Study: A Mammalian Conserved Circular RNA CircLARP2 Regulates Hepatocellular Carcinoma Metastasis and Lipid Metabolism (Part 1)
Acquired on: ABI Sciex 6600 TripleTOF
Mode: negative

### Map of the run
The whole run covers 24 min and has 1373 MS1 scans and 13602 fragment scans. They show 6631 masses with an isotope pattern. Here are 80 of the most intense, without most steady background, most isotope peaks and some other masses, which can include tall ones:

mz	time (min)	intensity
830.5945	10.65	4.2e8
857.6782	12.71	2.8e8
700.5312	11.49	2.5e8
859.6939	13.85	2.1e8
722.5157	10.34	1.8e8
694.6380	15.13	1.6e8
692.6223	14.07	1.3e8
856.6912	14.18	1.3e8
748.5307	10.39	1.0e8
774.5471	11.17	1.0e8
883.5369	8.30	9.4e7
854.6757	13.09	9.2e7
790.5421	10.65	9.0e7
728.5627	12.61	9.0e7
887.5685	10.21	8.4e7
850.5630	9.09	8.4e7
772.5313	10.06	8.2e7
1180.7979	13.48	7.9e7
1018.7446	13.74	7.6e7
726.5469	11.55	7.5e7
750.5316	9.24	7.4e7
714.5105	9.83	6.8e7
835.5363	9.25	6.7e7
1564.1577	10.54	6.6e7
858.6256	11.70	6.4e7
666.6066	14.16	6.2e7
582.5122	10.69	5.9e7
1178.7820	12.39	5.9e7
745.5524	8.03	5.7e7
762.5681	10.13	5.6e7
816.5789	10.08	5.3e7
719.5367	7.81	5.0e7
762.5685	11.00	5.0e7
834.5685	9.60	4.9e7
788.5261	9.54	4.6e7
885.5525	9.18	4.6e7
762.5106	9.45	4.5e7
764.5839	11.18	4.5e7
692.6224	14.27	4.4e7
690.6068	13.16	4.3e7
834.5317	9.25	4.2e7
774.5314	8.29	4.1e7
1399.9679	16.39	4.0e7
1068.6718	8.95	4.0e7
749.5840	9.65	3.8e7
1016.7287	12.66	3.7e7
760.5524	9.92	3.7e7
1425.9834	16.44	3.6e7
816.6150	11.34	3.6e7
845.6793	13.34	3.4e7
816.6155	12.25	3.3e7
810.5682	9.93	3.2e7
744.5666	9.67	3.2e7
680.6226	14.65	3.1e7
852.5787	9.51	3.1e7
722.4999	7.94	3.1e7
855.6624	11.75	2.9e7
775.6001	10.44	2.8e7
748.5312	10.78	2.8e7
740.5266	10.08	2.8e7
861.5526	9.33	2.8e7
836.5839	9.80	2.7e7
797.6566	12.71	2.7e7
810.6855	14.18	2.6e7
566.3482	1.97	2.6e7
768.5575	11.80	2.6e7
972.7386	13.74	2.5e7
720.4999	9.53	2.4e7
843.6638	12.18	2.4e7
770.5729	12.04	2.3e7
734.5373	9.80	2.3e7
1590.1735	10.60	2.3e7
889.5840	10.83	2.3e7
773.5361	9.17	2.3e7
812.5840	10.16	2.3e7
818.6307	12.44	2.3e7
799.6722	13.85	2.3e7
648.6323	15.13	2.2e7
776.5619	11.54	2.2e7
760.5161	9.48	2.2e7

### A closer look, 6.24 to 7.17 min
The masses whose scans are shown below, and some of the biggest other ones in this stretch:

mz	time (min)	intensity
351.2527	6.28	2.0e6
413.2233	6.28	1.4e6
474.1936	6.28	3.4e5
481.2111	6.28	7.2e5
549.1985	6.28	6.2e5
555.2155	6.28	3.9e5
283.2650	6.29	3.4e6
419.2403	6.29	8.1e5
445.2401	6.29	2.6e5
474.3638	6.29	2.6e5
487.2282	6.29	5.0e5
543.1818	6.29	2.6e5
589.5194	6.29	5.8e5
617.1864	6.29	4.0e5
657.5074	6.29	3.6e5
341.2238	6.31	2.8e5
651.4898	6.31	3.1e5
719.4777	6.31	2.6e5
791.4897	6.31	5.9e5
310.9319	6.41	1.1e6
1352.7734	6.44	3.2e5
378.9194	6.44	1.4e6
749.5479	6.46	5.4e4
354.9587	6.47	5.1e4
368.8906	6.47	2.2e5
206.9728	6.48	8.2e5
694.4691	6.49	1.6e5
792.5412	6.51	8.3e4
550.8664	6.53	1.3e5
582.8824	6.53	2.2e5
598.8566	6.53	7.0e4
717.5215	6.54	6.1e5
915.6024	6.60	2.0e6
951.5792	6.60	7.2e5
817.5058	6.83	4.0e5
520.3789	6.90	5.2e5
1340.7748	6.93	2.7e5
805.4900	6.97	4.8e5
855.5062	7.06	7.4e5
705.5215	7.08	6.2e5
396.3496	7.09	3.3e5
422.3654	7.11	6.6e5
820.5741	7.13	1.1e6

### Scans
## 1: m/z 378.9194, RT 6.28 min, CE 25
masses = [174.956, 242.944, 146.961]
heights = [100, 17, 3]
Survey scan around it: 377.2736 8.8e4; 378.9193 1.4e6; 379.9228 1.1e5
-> Reads as inorganic or metal-containing ion. Confidence 0.80.

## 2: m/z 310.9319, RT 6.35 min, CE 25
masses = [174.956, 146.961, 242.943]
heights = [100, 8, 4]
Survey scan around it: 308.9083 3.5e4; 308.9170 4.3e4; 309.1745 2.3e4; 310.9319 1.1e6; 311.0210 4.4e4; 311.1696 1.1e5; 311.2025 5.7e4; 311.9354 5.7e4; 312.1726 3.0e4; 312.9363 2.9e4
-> Reads as inorganic or metal-containing ion. Confidence 0.80.

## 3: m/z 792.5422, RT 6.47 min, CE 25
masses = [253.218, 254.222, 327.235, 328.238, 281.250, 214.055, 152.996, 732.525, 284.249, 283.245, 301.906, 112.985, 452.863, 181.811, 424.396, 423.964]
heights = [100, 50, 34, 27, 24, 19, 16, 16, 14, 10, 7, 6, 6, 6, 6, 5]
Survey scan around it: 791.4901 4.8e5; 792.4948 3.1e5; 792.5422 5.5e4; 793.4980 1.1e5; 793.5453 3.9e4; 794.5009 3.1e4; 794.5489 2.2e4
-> Tentatively the lipid PC 32:1;O (C40H78NO9P, [M+HCOO]-). Confidence 0.54. The spectrum may be mixed.
Annotated peaks:
- 152.996: C3H6O5P-
- 253.218: C16H29O2-
- 281.250: C18H33O2-
- 283.245: C21H31-
- 424.396: C30H50N-

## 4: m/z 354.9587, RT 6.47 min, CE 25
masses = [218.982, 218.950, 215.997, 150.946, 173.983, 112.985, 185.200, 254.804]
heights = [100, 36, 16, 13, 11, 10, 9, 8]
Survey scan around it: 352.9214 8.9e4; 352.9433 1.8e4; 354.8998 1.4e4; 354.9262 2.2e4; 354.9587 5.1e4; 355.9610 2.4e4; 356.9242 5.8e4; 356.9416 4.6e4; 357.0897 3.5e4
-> Reads as inorganic or metal-containing ion. Confidence 0.80.

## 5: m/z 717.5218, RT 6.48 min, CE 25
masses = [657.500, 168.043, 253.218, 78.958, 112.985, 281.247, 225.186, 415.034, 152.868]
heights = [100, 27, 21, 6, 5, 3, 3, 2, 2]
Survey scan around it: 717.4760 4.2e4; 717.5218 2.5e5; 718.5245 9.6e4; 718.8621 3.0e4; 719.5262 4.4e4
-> SM 32:2;O2, C37H73N2O6P, [M+HCOO]-; sphingomyelin by its class-specific fragments. Sum composition; the individual chains are not resolved.
Annotated peaks:
- 168.043: C8H8O4-•
- 253.218: C16H29O2-
- 657.500: C36H70N2O6P- loss of C2H4O2

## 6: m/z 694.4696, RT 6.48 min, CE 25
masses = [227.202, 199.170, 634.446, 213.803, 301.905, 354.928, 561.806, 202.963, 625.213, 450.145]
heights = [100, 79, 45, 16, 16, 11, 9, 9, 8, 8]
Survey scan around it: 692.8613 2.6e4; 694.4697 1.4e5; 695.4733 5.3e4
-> Fragments are those of a phosphatidylcholine. Mass fits PC 12:0_14:0, C34H68NO8P, as [M+HCOO]-.
Annotated peaks:
- 227.202: C14H27O2-
- 634.446: C33H65NO8P- loss of C2H4O2

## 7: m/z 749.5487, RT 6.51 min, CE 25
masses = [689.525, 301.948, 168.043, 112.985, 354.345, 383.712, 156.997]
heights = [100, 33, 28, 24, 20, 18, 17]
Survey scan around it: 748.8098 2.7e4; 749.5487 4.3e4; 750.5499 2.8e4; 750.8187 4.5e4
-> Ion formula probably C39H78N2O9P-. A better scan would help confirm this. Confidence 0.85.
Annotated peaks:
- 168.043: C4H11NO4P-
- 689.525: C37H74N2O7P- loss of C2H4O2

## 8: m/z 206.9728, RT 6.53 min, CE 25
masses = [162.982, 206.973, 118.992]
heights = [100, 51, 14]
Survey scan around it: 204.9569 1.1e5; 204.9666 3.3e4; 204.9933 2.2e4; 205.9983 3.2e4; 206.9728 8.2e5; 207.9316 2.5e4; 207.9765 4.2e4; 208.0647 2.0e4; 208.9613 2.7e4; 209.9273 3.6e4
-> Reads as inorganic or metal-containing ion. Confidence 0.80.

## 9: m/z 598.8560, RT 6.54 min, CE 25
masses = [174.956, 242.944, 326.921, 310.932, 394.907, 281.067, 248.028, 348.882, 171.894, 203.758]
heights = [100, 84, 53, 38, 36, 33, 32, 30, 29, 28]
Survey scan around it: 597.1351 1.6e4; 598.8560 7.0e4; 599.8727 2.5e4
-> Reads as inorganic or metal-containing ion. Confidence 0.80.

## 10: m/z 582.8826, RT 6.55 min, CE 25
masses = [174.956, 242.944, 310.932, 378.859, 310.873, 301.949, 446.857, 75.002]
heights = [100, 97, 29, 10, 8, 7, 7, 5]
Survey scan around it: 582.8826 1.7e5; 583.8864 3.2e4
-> Reads as inorganic or metal-containing ion. Confidence 0.80.

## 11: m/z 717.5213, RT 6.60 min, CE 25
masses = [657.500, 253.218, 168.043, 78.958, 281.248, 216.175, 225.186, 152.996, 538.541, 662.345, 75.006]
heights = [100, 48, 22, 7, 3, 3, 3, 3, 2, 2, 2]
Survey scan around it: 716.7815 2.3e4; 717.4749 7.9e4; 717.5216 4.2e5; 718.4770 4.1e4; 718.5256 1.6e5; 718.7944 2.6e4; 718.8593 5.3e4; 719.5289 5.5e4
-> Fragments are those of a sphingomyelin. Mass fits SM 32:2;O2, C37H73N2O6P, as [M+HCOO]-.
Annotated peaks:
- 168.043: C4H11NO4P-
- 253.218: C16H29O2-
- 657.500: C36H70N2O6P- loss of C2H4O2

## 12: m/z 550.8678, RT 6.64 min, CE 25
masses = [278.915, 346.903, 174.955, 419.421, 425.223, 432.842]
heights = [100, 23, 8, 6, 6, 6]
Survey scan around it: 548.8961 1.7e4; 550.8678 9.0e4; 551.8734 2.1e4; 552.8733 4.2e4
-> Reads as inorganic or metal-containing ion. Confidence 0.80.

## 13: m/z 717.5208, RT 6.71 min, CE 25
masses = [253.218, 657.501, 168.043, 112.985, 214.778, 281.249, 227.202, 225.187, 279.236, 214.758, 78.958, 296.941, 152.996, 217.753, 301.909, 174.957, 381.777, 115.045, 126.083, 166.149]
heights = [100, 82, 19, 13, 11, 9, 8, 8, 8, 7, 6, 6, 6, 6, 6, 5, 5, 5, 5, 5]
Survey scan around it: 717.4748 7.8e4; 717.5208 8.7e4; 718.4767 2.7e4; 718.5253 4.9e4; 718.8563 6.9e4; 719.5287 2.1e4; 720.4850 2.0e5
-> sphingomyelin; SM 32:2;O2; C37H73N2O6P; [M+HCOO]-.
Annotated peaks:
- 78.958: O3P-
- 152.996: C3H6O5P-
- 168.043: C4H11NO4P-
- 225.187: C14H25O2-
- 227.202: C14H27O2-
- 253.218: C16H29O2-
- 281.249: C18H33O2-
- 657.501: C36H70N2O6P- loss of C2H4O2

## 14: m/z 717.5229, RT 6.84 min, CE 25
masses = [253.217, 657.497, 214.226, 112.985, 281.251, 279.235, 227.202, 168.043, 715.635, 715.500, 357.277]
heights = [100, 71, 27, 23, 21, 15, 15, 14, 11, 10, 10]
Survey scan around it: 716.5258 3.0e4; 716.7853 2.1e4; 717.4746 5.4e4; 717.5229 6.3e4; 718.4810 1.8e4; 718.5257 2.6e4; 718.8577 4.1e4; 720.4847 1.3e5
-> Fragments are those of a sphingomyelin. Mass fits SM 32:2;O2, C37H73N2O6P, as [M+HCOO]-. Only the total of carbons and double bonds is known.
Annotated peaks:
- 168.043: C4H11NO4P-
- 227.202: C14H27O2-
- 253.217: C16H29O2-
- 357.277: C19H37N2O4-

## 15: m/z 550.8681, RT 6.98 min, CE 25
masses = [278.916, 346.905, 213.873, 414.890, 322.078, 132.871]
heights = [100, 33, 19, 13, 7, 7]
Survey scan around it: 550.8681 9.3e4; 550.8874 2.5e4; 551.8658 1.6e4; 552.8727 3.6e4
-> Reads as inorganic or metal-containing ion. Confidence 0.80.

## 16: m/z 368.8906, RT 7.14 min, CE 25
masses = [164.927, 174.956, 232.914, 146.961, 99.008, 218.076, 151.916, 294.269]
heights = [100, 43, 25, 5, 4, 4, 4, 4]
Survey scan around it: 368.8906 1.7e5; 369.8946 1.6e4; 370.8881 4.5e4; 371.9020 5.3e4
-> Reads as inorganic or metal-containing ion. Confidence 0.80.

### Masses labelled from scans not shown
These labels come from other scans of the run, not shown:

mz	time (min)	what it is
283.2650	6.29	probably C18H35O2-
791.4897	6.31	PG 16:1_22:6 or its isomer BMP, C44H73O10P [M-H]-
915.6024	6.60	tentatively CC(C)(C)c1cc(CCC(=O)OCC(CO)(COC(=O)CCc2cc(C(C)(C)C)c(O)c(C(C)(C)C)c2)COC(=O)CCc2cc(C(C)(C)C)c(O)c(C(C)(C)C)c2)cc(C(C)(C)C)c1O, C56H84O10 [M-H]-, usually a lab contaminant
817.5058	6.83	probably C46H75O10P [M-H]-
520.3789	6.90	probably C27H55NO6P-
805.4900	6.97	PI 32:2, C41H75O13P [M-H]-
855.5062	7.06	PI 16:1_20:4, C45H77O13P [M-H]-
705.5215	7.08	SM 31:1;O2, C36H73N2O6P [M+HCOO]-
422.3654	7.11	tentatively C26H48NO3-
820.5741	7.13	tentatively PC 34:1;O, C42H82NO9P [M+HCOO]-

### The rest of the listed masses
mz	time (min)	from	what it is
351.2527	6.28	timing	probably [M-H+HCOONa]- of the molecule that gives 283.2650 (C18H36O2)
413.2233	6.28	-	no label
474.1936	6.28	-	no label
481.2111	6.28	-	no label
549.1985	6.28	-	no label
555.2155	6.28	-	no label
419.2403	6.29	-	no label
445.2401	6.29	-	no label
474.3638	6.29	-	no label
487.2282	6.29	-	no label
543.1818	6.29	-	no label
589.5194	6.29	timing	probably [2M+Na-2H]- of the molecule that gives 283.2650 (C18H36O2)
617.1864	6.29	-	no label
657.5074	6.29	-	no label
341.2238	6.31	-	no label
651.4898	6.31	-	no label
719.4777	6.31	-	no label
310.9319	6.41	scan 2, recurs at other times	probably an inorganic or metal-containing ion (perhaps background, or a peak's tail)
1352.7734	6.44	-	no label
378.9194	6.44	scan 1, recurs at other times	probably an inorganic or metal-containing ion (perhaps background, or a peak's tail)
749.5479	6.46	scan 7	tentatively C39H78N2O9P-
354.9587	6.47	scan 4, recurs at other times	probably an inorganic or metal-containing ion (perhaps background, or a peak's tail)
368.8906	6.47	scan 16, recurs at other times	probably an inorganic or metal-containing ion (perhaps background, or a peak's tail)
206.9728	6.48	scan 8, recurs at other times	probably an inorganic or metal-containing ion (perhaps background, or a peak's tail)
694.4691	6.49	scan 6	PC 12:0_14:0, C34H68NO8P [M+HCOO]-
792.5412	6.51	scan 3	tentatively PC 32:1;O, C40H78NO9P [M+HCOO]- (the spectrum may be mixed)
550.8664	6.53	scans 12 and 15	probably an inorganic or metal-containing ion
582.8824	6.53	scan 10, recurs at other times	probably an inorganic or metal-containing ion (perhaps background, or a peak's tail)
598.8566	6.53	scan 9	probably an inorganic or metal-containing ion
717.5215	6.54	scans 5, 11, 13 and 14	SM 32:2;O2, C37H73N2O6P [M+HCOO]-
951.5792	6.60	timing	probably [M+Cl]- of the molecule that gives 915.6024 (C56H84O10), usually a lab contaminant
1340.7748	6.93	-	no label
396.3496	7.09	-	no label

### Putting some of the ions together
- At 6.29 min, 3 masses probably come from one molecule, C18H36O2: 283.2650 [M-H]-, 351.2527 [M-H+HCOONa]- and 589.5194 [2M+Na-2H]-.
- At 6.60 min, 2 masses probably come from one molecule, tentatively CC(C)(C)c1cc(CCC(=O)OCC(CO)(COC(=O)CCc2cc(C(C)(C)C)c(O)c(C(C)(C)C)c2)COC(=O)CCc2cc(C(C)(C)C)c(O)c(C(C)(C)C)c2)cc(C(C)(C)C)c1O (C56H84O10), usually a lab contaminant: 915.6024 [M-H]- and 951.5792 [M+Cl]-.